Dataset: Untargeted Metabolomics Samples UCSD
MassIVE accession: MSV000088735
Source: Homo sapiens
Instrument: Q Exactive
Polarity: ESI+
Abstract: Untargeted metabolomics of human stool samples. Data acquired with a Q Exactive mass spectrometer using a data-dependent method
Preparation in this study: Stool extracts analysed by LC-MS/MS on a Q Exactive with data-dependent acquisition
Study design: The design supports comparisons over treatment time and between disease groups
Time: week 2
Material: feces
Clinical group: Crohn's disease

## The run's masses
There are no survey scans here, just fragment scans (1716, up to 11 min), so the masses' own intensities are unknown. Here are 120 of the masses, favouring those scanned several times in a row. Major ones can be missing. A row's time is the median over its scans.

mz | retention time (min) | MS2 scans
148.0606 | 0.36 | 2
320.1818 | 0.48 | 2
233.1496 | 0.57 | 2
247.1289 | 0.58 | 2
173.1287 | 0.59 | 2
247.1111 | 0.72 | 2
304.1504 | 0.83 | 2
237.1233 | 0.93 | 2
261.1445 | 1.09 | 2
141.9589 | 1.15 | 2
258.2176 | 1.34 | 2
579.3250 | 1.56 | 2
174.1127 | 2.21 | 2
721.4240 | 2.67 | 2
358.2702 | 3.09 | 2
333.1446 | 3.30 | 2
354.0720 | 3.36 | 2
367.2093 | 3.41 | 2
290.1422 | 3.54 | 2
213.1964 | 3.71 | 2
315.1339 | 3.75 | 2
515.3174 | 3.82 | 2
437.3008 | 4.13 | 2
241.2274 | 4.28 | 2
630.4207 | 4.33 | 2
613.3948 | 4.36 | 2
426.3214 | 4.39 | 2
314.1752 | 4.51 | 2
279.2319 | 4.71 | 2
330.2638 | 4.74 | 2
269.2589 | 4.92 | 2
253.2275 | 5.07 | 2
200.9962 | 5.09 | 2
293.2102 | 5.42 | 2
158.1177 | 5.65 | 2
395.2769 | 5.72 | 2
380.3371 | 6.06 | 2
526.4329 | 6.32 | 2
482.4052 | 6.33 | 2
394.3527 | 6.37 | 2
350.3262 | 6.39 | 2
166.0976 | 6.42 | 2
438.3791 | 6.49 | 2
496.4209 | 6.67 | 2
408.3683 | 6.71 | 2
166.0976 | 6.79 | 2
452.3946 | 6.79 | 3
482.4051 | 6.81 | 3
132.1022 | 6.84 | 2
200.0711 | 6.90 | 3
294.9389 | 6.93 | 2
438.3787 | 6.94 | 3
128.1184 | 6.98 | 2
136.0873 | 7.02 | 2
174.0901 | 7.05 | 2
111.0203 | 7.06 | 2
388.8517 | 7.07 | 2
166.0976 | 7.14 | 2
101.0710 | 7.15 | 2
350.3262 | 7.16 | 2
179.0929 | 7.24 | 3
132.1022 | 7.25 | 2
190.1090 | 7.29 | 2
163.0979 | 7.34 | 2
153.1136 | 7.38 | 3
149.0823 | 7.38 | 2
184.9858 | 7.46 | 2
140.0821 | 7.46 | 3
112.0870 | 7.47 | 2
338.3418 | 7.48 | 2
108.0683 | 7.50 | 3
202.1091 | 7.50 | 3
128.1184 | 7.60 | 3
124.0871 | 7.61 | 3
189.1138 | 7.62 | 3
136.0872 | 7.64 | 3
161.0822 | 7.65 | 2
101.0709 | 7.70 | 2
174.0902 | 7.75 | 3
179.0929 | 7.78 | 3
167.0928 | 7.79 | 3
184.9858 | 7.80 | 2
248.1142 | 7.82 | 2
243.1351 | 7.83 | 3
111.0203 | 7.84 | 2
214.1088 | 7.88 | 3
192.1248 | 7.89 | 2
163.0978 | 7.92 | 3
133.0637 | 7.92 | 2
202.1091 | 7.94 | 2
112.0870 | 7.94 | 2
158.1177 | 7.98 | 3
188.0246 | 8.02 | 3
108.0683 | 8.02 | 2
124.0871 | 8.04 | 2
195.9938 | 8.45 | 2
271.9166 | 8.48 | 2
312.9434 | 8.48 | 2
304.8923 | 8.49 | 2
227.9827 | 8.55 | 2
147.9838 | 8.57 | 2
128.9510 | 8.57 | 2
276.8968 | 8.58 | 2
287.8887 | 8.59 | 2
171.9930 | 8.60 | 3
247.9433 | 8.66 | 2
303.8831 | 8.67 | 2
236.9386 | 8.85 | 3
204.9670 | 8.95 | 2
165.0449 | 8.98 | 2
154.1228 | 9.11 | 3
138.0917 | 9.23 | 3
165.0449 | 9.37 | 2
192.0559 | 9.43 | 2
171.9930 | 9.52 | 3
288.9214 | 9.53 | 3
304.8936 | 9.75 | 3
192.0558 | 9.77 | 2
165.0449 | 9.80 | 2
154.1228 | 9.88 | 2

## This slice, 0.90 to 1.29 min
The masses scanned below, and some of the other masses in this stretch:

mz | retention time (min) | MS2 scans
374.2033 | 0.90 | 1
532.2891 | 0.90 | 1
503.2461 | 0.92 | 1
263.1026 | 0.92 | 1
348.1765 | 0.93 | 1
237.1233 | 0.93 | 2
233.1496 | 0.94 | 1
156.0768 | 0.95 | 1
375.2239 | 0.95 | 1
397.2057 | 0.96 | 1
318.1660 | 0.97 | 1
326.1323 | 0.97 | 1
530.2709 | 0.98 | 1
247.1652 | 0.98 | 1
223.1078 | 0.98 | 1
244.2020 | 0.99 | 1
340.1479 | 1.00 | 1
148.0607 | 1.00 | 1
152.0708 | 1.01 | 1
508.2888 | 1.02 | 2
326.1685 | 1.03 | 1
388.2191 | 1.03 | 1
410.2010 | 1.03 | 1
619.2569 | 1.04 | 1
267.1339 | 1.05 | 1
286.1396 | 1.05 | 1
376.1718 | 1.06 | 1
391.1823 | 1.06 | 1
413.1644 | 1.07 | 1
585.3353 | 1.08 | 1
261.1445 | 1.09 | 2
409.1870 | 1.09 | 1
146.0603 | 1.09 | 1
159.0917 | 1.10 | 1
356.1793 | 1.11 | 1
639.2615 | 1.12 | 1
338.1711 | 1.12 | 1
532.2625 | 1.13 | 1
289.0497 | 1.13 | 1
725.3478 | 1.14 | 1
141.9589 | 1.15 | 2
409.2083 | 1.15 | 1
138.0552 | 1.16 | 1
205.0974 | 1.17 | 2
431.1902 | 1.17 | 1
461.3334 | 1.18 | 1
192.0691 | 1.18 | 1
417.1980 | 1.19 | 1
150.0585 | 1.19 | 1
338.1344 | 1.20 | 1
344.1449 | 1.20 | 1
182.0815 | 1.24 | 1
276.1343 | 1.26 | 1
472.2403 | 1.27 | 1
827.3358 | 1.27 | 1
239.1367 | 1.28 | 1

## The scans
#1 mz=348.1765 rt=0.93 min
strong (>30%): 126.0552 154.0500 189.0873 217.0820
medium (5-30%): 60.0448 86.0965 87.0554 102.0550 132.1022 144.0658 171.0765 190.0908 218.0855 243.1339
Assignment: C14H26N3O7+; most likely C14H25N3O7 as [M+H]+. No structure assigned. Class: Carboxylic acids and derivatives.
Annotated peaks: 60.0448 C2H6NO+ | 86.0965 C5H12N+ | 87.0554 C3H7N2O+ | 102.0550 C4H8NO2+ | 126.0552 C6H8NO2+ | 132.1022 C6H14NO2+ | 144.0658 C6H10NO3+ | 154.0500 C7H8NO3+ | 171.0765 C7H11N2O3+ | 189.0873 C7H13N2O4+ | 217.0820 C8H13N2O5+ | 243.1339 C11H19N2O4+
Structure candidates for C14H25N3O7 [M+H]+, most likely first: Ser-Glu-Leu, CC(C)CC(NC(=O)C(CCC(=O)O)NC(=O)C(N)CO)C(=O)O, p=0.24 | Ser-Glu-Ile, CCC(C)C(NC(=O)C(CCC(=O)O)NC(=O)C(N)CO)C(=O)O, p=0.07 | something else, p=0.69

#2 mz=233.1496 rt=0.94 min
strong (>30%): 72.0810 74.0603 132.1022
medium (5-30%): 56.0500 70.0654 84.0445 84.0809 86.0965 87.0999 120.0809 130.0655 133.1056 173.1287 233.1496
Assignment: C10H21N2O4+; most likely C10H20N2O4 as [M+H]+. No structure assigned. Class: Carboxylic acids and derivatives.
Annotated peaks: 56.0500 C3H6N+ | 70.0654 C4H8N+ | 72.0810 C4H10N+ | 74.0603 C3H8NO+ | 84.0445 C4H6NO+ | 84.0809 C5H10N+ | 86.0965 C5H12N+ | 120.0809 C8H10N+ | 130.0655 C9H8N+ | 132.1022 C6H14NO2+ | 173.1287 C8H17N2O2+ (C2H4O2 lost) | 233.1496 C10H21N2O4+ precursor
Structure candidates for C10H20N2O4 [M+H]+, most likely first: COC(=O)C(NC(=O)C(N)C(C)O)C(C)C (in silico), p=0.23 | something else, p=0.77

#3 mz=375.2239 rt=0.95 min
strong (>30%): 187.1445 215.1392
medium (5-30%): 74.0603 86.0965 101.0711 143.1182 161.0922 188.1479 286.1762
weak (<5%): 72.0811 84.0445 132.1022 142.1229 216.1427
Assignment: C16H31N4O6+; most likely C16H30N4O6 as [M+H]+. No structure assigned.
Annotated peaks: 74.0603 C3H8NO+ | 86.0965 C5H12N+ | 101.0711 C4H9N2O+ | 143.1182 C7H15N2O+ | 161.0922 C6H13N2O3+ | 187.1445 C9H19N2O2+ | 215.1392 C10H19N2O3+ | 286.1762 C13H24N3O4+ (C3H7NO2 lost)
Structure candidates for C16H30N4O6 [M+H]+, most likely first: CC(C)CC(NC(=O)C(N)C(C)O)C(=O)NC(C)C(=O)NC(C)C(=O)O (in silico), p=0.12 | CCC(C)C(NC(=O)C(N)C(C)O)C(=O)NC(C)C(=O)NC(C)C(=O)O (in silico), p=0.03 | something else, p=0.85

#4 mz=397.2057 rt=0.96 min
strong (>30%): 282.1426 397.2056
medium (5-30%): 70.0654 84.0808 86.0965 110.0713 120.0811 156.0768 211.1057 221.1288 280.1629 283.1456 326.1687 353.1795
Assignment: Elutes with scan 3, and the two masses fit one molecule, C16H30N4O6, as [M+H]+ there and [M+Na]+ here. The ion is then C16H30N4NaO6+.
Annotated peaks: 70.0654 C4H8N+ | 84.0808 C5H10N+ | 86.0965 C5H12N+ | 110.0713 C5H8N3+ | 120.0811 C8H10N+ | 156.0768 C6H10N3O2+ | 211.1057 C8H16N2NaO3+ | 221.1288 C12H17N2O2+ | 280.1629 C12H23N3NaO3+ | 282.1426 C11H21N3NaO4+ | 326.1687 C13H25N3NaO5+ (C3H5NO lost) | 353.1795 C14H26N4NaO5+ (C2H4O lost) | 397.2056 C16H30N4NaO6+ precursor

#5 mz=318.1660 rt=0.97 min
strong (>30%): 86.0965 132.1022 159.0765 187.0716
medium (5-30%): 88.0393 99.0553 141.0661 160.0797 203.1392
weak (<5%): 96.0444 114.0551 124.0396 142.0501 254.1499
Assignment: C13H24N3O6+; most likely C13H23N3O6 as [M+H]+. No structure assigned. Class: Polypeptides.
Annotated peaks: 86.0965 C5H12N+ | 88.0393 C3H6NO2+ | 99.0553 C4H7N2O+ | 132.1022 C6H14NO2+ | 141.0661 C6H9N2O2+ | 159.0765 C6H11N2O3+ | 187.0716 C7H11N2O4+ | 203.1392 C9H19N2O3+
Structure candidates for C13H23N3O6 [M+H]+, most likely first: Asp-Ala-Leu, CC(C)CC(NC(=O)C(C)NC(=O)C(N)CC(=O)O)C(=O)O, p=0.18 | Asp-Ala-Ile, CCC(C)C(NC(=O)C(C)NC(=O)C(N)CC(=O)O)C(=O)O, p=0.11 | something else, p=0.71

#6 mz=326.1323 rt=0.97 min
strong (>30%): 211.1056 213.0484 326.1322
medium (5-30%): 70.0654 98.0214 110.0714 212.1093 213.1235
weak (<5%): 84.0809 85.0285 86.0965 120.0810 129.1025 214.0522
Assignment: C12H21N3NaO6+; most likely C12H21N3O6 as [M+Na]+. No structure assigned. Another ion of the same compound would help confirm this.
Annotated peaks: 70.0654 C4H8N+ | 84.0809 C5H10N+ | 85.0285 C4H5O2+ | 86.0965 C5H12N+ | 98.0214 C2H5NNaO2+ | 110.0714 C5H8N3+ | 211.1056 C8H16N2NaO3+ | 213.0484 C6H10N2NaO5+ | 213.1235 C10H17N2O3+ | 326.1322 C12H21N3NaO6+ precursor

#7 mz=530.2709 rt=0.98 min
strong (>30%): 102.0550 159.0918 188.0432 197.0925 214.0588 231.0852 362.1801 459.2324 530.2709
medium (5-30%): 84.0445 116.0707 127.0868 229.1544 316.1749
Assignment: Tentative composition C23H37N7NaO6+. Another ion of the same compound would help confirm this.
Annotated peaks: 84.0445 C4H6NO+ | 102.0550 C4H8NO2+ | 116.0707 C5H10NO2+ | 127.0868 C6H11N2O+ | 159.0918 C10H11N2+ | 188.0432 C7H7N3NaO2+ | 197.0925 C9H13N2O3+ | 214.0588 C9H9N3NaO2+ | 229.1544 C11H21N2O3+ | 231.0852 C9H12N4NaO2+ | 362.1801 C15H25N5NaO4+ | 459.2324 C20H32N6NaO5+ (C3H5NO lost) | 530.2709 C23H37N7NaO6+ precursor

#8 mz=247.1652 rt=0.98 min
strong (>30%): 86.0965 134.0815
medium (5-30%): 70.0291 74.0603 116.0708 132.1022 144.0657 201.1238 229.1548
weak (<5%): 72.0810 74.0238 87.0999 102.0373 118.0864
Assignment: C11H23N2O4+; most likely C11H22N2O4 as [M+H]+. No structure assigned. Class: Carboxylic acids and derivatives.
Annotated peaks: 70.0291 C3H4NO+ | 72.0810 C4H10N+ | 74.0603 C3H8NO+ | 86.0965 C5H12N+ | 116.0708 C5H10NO2+ | 118.0864 C5H12NO2+ | 132.1022 C6H14NO2+ | 134.0815 C5H12NO3+ | 144.0657 C6H10NO3+ | 201.1238 C9H17N2O3+ (C2H6O lost) | 229.1548 C11H21N2O3+ (H2O lost)

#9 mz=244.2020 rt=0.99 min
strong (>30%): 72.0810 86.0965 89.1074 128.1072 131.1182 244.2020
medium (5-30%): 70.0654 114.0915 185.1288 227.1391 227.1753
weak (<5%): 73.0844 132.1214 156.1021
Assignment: Composition C12H26N3O2+; not identified further. Class: Carboxylic acids and derivatives.
Annotated peaks: 70.0654 C4H8N+ | 72.0810 C4H10N+ | 86.0965 C5H12N+ | 89.1074 C4H13N2+ | 114.0915 C6H12NO+ | 128.1072 C7H14NO+ | 131.1182 C6H15N2O+ | 156.1021 C8H14NO2+ (C4H12N2 lost) | 185.1288 C9H17N2O2+ (C3H9N lost) | 227.1753 C12H23N2O2+ (NH3 lost) | 244.2020 C12H26N3O2+ precursor

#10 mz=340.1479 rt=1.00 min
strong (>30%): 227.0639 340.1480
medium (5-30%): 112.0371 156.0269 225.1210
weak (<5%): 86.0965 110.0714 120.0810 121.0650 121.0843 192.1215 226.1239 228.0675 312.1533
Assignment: Comes out with scan 5, and together they fit one molecule, C13H23N3O6, as [M+H]+ there and [M+Na]+ here. So this ion is probably C13H23N3NaO6+.
Annotated peaks: 86.0965 C5H12N+ | 110.0714 C5H8N3+ | 112.0371 C3H7NNaO2+ | 120.0810 C8H10N+ | 156.0269 C4H7NNaO4+ | 225.1210 C9H18N2NaO3+ | 227.0639 C7H12N2NaO5+ | 340.1480 C13H23N3NaO6+ precursor

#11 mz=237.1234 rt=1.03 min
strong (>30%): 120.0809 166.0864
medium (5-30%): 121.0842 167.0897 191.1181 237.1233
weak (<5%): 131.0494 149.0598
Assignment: C12H17N2O3+; most likely C12H16N2O3 as [M+H]+. No structure assigned. Class: Carboxylic acids and derivatives.
Annotated peaks: 120.0809 C8H10N+ | 166.0864 C9H12NO2+ (C3H5NO lost) | 191.1181 C11H15N2O+ (CH2O2 lost) | 237.1233 C12H17N2O3+ precursor
Structure candidates for C12H16N2O3 [M+H]+, most likely first: Ala-phe, CC(N)C(=O)NC(Cc1ccccc1)C(=O)O, p=0.31 | something else, p=0.69

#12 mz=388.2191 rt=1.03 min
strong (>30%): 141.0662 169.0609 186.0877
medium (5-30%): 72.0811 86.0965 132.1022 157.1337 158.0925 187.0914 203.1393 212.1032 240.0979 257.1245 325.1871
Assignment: C16H30N5O6+; most likely C16H29N5O6 as [M+H]+. No structure assigned.
Annotated peaks: 72.0811 C4H10N+ | 86.0965 C5H12N+ | 132.1022 C6H14NO2+ | 141.0662 C6H9N2O2+ | 157.1337 C8H17N2O+ | 158.0925 C6H12N3O2+ | 169.0609 C7H9N2O3+ | 186.0877 C7H12N3O3+ | 203.1393 C9H19N2O3+ | 212.1032 C9H14N3O3+ | 240.0979 C10H14N3O4+ | 257.1245 C10H17N4O4+ | 325.1871 C15H25N4O4+ (CH5NO2 lost)

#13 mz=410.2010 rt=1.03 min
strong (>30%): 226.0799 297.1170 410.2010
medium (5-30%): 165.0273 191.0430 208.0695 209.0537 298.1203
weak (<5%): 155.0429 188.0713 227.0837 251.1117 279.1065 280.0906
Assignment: Appears at about the same time as scan 12, and together they fit one molecule, C16H29N5O6, as [M+H]+ there and [M+Na]+ here. The ion is then C16H29N5NaO6+.
Annotated peaks: 165.0273 C5H6N2NaO3+ | 191.0430 C7H8N2NaO3+ | 208.0695 C7H11N3NaO3+ | 209.0537 C7H10N2NaO4+ | 226.0799 C7H13N3NaO4+ | 251.1117 C9H16N4NaO3+ | 279.1065 C10H16N4NaO4+ | 297.1170 C10H18N4NaO5+ | 410.2010 C16H29N5NaO6+ precursor

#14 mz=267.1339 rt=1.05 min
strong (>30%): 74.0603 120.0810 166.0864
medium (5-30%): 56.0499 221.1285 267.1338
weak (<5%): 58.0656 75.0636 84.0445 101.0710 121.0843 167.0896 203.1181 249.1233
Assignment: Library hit: H-Thr-Phe-OH; C13H18N2O4; [M+H]+; CC(O)C(N)C(=O)NC(Cc1ccccc1)C(=O)O. Compound class: Organic acids and derivatives > Carboxylic acids and derivatives.
Annotated peaks: 56.0499 C3H6N+ | 58.0656 C3H8N+ | 74.0603 C3H8NO+ | 84.0445 C4H6NO+ | 101.0710 C4H9N2O+ | 120.0810 C8H10N+ phenylalanine immonium | 166.0864 C9H12NO2+ (piece *NC(Cc1ccccc1)C(=O)O) | 203.1181 C12H15N2O+ (CH2O2 + H2O lost) | 221.1285 C12H17N2O2+ (CH2O2 lost) | 249.1233 C13H17N2O3+ (H2O lost) | 267.1338 C13H19N2O4+ precursor

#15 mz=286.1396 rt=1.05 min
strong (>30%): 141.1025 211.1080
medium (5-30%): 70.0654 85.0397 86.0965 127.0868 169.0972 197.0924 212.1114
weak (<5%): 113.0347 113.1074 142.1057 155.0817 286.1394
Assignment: C12H20N3O5+; most likely C12H19N3O5 as [M+H]+. No structure assigned. Class: Carboxylic acids and derivatives.
Annotated peaks: 70.0654 C4H8N+ | 85.0397 C3H5N2O+ | 86.0965 C5H12N+ | 113.0347 C4H5N2O2+ | 113.1074 C6H13N2+ | 127.0868 C6H11N2O+ | 141.1025 C7H13N2O+ | 155.0817 C7H11N2O2+ | 169.0972 C8H13N2O2+ | 197.0924 C9H13N2O3+ (C3H7NO2 lost) | 211.1080 C10H15N2O3+ (C2H5NO2 lost) | 286.1394 C12H20N3O5+ precursor
Structure candidates for C12H19N3O5 [M+H]+, most likely first: CC(C)CC1NC(=O)C(CC(=O)NCC(=O)O)NC1=O (in silico), p=0.20 | something else, p=0.80

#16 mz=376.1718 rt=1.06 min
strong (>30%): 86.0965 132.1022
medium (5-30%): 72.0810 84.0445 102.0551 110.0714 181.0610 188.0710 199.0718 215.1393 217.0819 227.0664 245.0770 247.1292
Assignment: C15H26N3O8+; most likely C15H25N3O8 as [M+H]+. No structure assigned. Class: Polypeptides.
Annotated peaks: 72.0810 C4H10N+ | 84.0445 C4H6NO+ | 86.0965 C5H12N+ | 102.0551 C4H8NO2+ | 110.0714 C5H8N3+ | 132.1022 C6H14NO2+ | 181.0610 C8H9N2O3+ | 188.0710 C11H10NO2+ | 199.0718 C8H11N2O4+ | 215.1393 C10H19N2O3+ | 217.0819 C8H13N2O5+ | 227.0664 C9H11N2O5+ | 245.0770 C9H13N2O6+ | 247.1292 C10H19N2O5+
Structure candidates for C15H25N3O8 [M+H]+, most likely first: Glu-Asp-Ile, CCC(C)C(NC(=O)C(CC(=O)O)NC(=O)C(N)CCC(=O)O)C(=O)O, p=0.06 | Glu-Asp-Leu, CC(C)CC(NC(=O)C(CC(=O)O)NC(=O)C(N)CCC(=O)O)C(=O)O, p=0.04 | something else, p=0.90

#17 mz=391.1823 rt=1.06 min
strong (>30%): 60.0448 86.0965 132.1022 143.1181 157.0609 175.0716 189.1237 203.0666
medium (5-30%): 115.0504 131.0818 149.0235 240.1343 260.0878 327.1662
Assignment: C15H27N4O8+; most likely C15H26N4O8 as [M+H]+. No structure assigned. Class: Polypeptides.
Annotated peaks: 60.0448 C2H6NO+ | 86.0965 C5H12N+ | 115.0504 C4H7N2O2+ | 131.0818 C5H11N2O2+ | 132.1022 C6H14NO2+ | 143.1181 C7H15N2O+ | 149.0235 C8H5O3+ | 157.0609 C6H9N2O3+ | 175.0716 C6H11N2O4+ | 189.1237 C8H17N2O3+ | 203.0666 C7H11N2O5+ | 240.1343 C11H18N3O3+ | 260.0878 C9H14N3O6+ | 327.1662 C14H23N4O5+ (CH2O2 + H2O lost)
Structure candidates for C15H26N4O8 [M+H]+, most likely first: CC(C)CC(NC(=O)CNC(=O)C(CC(=O)O)NC(=O)C(N)CO)C(=O)O (in silico), p=0.12 | CCC(C)C(NC(=O)CNC(=O)C(CC(=O)O)NC(=O)C(N)CO)C(=O)O (in silico), p=0.05 | something else, p=0.83

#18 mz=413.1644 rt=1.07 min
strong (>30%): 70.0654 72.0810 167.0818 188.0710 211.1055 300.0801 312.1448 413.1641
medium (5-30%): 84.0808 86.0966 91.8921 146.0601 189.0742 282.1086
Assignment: Comes out with scan 17, and the two masses fit one molecule, C15H26N4O8, as [M+H]+ there and [M+Na]+ here. That would make the ion C15H26N4NaO8+.
Annotated peaks: 70.0654 C4H8N+ | 72.0810 C4H10N+ | 84.0808 C5H10N+ | 86.0966 C5H12N+ | 146.0601 C9H8NO+ | 167.0818 C8H11N2O2+ | 188.0710 C11H10NO2+ | 211.1055 C8H16N2NaO3+ | 282.1086 C12H16N3O5+ | 300.0801 C9H15N3NaO7+ | 413.1641 C15H26N4NaO8+ precursor

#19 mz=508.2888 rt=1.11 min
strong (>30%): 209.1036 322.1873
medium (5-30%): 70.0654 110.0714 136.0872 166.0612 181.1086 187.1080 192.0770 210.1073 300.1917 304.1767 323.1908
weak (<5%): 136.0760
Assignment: C23H38N7O6+; most likely C23H37N7O6 as [M+H]+. No structure assigned. Class: Polypeptides.
Annotated peaks: 70.0654 C4H8N+ | 110.0714 C5H8N3+ | 136.0872 C7H10N3+ | 166.0612 C7H8N3O2+ | 181.1086 C8H13N4O+ | 187.1080 C8H15N2O3+ | 192.0770 C9H10N3O2+ | 209.1036 C9H13N4O2+ | 300.1917 C14H26N3O4+ | 322.1873 C15H24N5O3+

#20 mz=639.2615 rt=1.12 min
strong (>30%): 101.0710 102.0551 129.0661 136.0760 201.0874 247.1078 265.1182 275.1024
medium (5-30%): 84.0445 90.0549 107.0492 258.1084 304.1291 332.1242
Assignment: By mass alone: 136.0760 C8H10NO+, 129.0661 C5H9N2O2+, 107.0492 C7H7O+, 102.0551 C4H8NO2+, 101.0710 C4H9N2O+, 90.0549 C3H8NO2+, 84.0445 C4H6NO+. Possible markers: 136.0760 (tyrosine immonium), 84.0445 (glutamate or glutamine fragment). Formula: undetermined. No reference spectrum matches.

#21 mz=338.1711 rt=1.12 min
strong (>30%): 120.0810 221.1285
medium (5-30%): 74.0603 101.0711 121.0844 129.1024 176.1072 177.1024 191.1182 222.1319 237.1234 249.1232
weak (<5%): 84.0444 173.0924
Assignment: Tentatively Thr-Phe-Ala, CC(NC(=O)C(Cc1ccccc1)NC(=O)C(N)C(C)O)C(=O)O or a related isomer (C16H23N3O5, [M+H]+).
Annotated peaks: 74.0603 C3H8NO+ | 84.0444 C4H6NO+ | 101.0711 C4H9N2O+ | 120.0810 C8H10N+ | 129.1024 C6H13N2O+ | 176.1072 C11H14NO+ | 177.1024 C10H13N2O+ | 191.1182 C11H15N2O+ | 221.1285 C12H17N2O2+ | 237.1234 C12H17N2O3+ | 249.1232 C13H17N2O3+ (C3H7NO2 lost)

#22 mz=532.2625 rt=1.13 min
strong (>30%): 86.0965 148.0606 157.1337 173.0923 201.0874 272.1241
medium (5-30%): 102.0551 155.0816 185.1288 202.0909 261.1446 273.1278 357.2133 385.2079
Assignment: C22H38N5O10+; most likely C22H37N5O10 as [M+H]+. No structure assigned.
Annotated peaks: 86.0965 C5H12N+ | 102.0551 C4H8NO2+ | 148.0606 C5H10NO4+ | 155.0816 C7H11N2O2+ | 157.1337 C8H17N2O+ | 173.0923 C7H13N2O3+ | 185.1288 C9H17N2O2+ | 201.0874 C8H13N2O4+ | 261.1446 C11H21N2O5+ | 272.1241 C11H18N3O5+

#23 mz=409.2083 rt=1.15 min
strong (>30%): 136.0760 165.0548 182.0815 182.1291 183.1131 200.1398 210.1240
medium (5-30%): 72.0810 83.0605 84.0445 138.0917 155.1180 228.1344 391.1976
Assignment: Likely Gln-Val-Tyr, CC(C)C(NC(=O)C(N)CCC(N)=O)C(=O)NC(Cc1ccc(O)cc1)C(=O)O or a close isomer (C19H28N4O6, [M+H]+).
Annotated peaks: 72.0810 C4H10N+ | 83.0605 C4H7N2+ | 84.0445 C4H6NO+ | 136.0760 C8H10NO+ | 138.0917 C8H12NO+ | 155.1180 C8H15N2O+ | 165.0548 C9H9O3+ | 182.0815 C9H12NO3+ | 182.1291 C9H16N3O+ | 183.1131 C9H15N2O2+ | 200.1398 C9H18N3O2+ | 210.1240 C10H16N3O2+ | 228.1344 C10H18N3O3+ | 391.1976 C19H27N4O5+ (H2O lost)

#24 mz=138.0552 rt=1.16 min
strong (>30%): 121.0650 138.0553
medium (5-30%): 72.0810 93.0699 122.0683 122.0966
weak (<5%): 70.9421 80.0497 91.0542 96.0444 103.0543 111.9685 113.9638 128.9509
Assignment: Tentative composition C7H8NO2+. Much of the strong signal is not assigned to this ion.

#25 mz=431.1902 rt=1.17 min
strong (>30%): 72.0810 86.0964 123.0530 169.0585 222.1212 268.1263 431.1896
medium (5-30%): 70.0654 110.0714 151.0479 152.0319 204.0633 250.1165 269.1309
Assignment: Elutes with scan 23, and the two masses fit one molecule, C19H28N4O6, as [M+H]+ there and [M+Na]+ here. Tentatively Gln-Val-Tyr, CC(C)C(NC(=O)C(N)CCC(N)=O)C(=O)NC(Cc1ccc(O)cc1)C(=O)O or a related isomer (C19H28N4O6, [M+Na]+). Another ion of the same compound would help confirm this.
Annotated peaks: 70.0654 C4H8N+ | 72.0810 C4H10N+ | 86.0964 C5H12N+ | 110.0714 C5H8N3+ | 123.0530 C4H8N2NaO+ | 151.0479 C5H8N2NaO2+ | 152.0319 C5H7NNaO3+ | 169.0585 C5H10N2NaO3+ | 204.0633 C9H11NNaO3+ | 222.1212 C9H17N3NaO2+ | 250.1165 C10H17N3NaO3+ | 268.1263 C10H19N3NaO4+ | 431.1896 C19H28N4NaO6+ precursor

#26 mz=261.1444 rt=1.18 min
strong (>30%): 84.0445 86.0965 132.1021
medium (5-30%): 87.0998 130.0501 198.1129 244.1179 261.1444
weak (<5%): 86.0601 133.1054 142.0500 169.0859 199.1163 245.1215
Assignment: gamma-Glutamylleucine, C11H20N2O5, [M+H]+, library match (level 2). SMILES CC(C)CC(N=C(O)CCC(N)C(=O)O)C(=O)O Isomers are not excluded. Class: Carboxylic acids and derivatives.
Annotated peaks: 84.0445 C4H6NO+ | 86.0601 C4H8NO+ | 86.0965 C5H12N+ | 130.0501 C5H8NO3+ | 132.1021 C6H14NO2+ | 142.0500 C6H8NO3+ | 169.0859 C9H13O3+ (C2H8N2O2 lost) | 198.1129 C10H16NO3+ (CH5NO2 lost) | 244.1179 C11H18NO5+ (NH3 lost) | 261.1444 C11H21N2O5+ precursor

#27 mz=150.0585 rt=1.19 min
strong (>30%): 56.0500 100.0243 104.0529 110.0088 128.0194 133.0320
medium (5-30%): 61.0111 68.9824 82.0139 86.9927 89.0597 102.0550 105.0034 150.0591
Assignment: Composition C5H12NO2S+; not identified further. Class: Carboxylic acids and derivatives. Possibly formed in the source.
Annotated peaks: 56.0500 C3H6N+ (C2H6O2S lost) | 61.0111 C2H5S+ (C3H7NO2 lost) | 89.0597 C4H9O2+ (CH3NS lost) | 102.0550 C4H8NO2+ (CH4S lost) | 104.0529 C4H10NS+ (CH2O2 lost) | 133.0320 C5H9O2S+ (NH3 lost) | 150.0591 C5H12NO2S+ precursor

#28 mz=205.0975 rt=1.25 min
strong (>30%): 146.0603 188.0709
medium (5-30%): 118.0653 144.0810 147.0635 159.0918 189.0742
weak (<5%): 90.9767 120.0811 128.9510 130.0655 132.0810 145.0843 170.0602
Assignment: [M+H]+ of Tryptophan (C11H12N2O2); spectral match. NC(Cc1c[nH]c2ccccc12)C(=O)O Could also be O=C(O)CNCc1c[nH]c2ccccc12. Compound class: Organoheterocyclic compounds / Indoles and derivatives.
Annotated peaks: 118.0653 C8H8N+ (C3H5NO2 lost) | 130.0655 C9H8N+ (C2H5NO2 lost) | 132.0810 C9H10N+ (C2H3NO2 lost) | 144.0810 C10H10N+ (CH3NO2 lost) | 146.0603 C9H8NO+ (C2H5NO lost) | 159.0918 C10H11N2+ (CH2O2 lost) | 170.0602 C11H8NO+ (H2O + NH3 lost) | 188.0709 C11H10NO2+ (NH3 lost)

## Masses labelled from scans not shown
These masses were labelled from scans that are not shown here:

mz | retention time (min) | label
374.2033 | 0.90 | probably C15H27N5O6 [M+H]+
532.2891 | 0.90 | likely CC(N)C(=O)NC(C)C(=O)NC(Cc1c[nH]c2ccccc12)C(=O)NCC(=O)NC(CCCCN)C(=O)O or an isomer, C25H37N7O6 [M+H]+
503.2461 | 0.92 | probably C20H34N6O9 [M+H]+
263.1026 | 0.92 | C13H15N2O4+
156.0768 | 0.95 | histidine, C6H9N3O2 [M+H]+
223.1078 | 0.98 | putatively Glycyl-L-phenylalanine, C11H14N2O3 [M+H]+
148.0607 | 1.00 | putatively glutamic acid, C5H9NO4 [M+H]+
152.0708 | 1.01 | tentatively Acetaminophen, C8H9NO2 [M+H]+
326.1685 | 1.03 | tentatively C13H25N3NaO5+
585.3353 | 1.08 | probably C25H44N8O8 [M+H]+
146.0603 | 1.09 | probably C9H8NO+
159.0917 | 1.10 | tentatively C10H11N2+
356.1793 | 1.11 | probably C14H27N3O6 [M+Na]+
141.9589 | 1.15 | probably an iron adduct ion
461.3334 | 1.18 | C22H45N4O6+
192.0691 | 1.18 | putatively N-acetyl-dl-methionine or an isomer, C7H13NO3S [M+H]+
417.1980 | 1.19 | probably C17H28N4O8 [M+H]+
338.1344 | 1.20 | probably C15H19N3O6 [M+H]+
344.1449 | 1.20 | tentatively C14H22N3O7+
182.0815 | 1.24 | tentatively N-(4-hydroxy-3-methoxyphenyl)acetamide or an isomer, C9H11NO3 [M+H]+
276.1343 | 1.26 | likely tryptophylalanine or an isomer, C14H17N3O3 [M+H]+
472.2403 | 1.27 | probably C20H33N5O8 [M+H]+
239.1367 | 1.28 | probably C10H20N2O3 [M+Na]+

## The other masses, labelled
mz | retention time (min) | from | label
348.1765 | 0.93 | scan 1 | probably C14H25N3O7 [M+H]+
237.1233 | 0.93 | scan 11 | probably C12H16N2O3 [M+H]+
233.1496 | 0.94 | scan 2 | probably C10H20N2O4 [M+H]+
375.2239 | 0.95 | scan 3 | probably C16H30N4O6 [M+H]+
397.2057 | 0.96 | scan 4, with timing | probably [M+Na]+ of the molecule that gives 375.2239 (C16H30N4O6)
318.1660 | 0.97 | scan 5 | probably C13H23N3O6 [M+H]+
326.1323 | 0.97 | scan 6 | probably C12H21N3O6 [M+Na]+
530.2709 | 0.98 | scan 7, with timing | probably [M+Na]+ of the molecule that gives 508.2888 (C23H37N7O6)
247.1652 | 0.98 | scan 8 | probably C11H22N2O4 [M+H]+
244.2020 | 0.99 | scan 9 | C12H26N3O2+
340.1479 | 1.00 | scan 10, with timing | probably [M+Na]+ of the molecule that gives 318.1660 (C13H23N3O6)
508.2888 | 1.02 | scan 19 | probably C23H37N7O6 [M+H]+
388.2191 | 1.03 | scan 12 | probably C16H29N5O6 [M+H]+
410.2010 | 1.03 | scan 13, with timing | probably [M+Na]+ of the molecule that gives 388.2191 (C16H29N5O6)
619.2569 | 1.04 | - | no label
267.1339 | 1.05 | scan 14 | putatively H-Thr-Phe-OH, C13H18N2O4 [M+H]+
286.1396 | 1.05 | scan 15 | probably C12H19N3O5 [M+H]+
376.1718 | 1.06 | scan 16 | probably C15H25N3O8 [M+H]+
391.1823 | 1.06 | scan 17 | probably C15H26N4O8 [M+H]+
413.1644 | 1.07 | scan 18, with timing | probably [M+Na]+ of the molecule that gives 391.1823 (C15H26N4O8)
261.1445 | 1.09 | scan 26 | putatively gamma-Glutamylleucine or an isomer, C11H20N2O5 [M+H]+
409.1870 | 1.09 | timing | probably [2M+H]+ of the molecule that gives 205.0974 (putatively Tryptophan or an isomer)
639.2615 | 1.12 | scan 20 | no label
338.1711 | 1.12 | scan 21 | tentatively Thr-Phe-Ala or an isomer, C16H23N3O5 [M+H]+
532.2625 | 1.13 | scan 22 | probably C22H37N5O10 [M+H]+
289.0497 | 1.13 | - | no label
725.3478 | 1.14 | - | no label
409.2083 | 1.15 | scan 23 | likely Gln-Val-Tyr or an isomer, C19H28N4O6 [M+H]+
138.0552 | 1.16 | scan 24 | tentatively C7H8NO2+ (the spectrum may be mixed)
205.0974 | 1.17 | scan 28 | putatively Tryptophan or an isomer, C11H12N2O2 [M+H]+
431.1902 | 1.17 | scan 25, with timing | probably [M+Na]+ of the molecule that gives 409.2083 (likely Gln-Val-Tyr or an isomer)
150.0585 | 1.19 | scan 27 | C5H12NO2S+
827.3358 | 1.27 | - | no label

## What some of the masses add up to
- At 0.95 min, 2 masses probably come from one molecule, C16H30N4O6: 375.2239 [M+H]+ and 397.2057 [M+Na]+.
- At 0.97 min, 2 masses probably come from one molecule, C13H23N3O6: 318.1660 [M+H]+ and 340.1479 [M+Na]+.
- At 1.02 min, 2 masses probably come from one molecule, C23H37N7O6: 508.2888 [M+H]+ and 530.2709 [M+Na]+.
- At 1.03 min, 2 masses probably come from one molecule, C16H29N5O6: 388.2191 [M+H]+ and 410.2010 [M+Na]+.
- At 1.06 min, 2 masses probably come from one molecule, C15H26N4O8: 391.1823 [M+H]+ and 413.1644 [M+Na]+.
- At 1.15 min, 2 masses probably come from one molecule, likely Gln-Val-Tyr or an isomer (C19H28N4O6): 409.2083 [M+H]+ and 431.1902 [M+Na]+.
- At 1.17 min, 2 masses probably come from one molecule, putatively Tryptophan or an isomer (C11H12N2O2): 205.0974 [M+H]+ and 409.1870 [2M+H]+.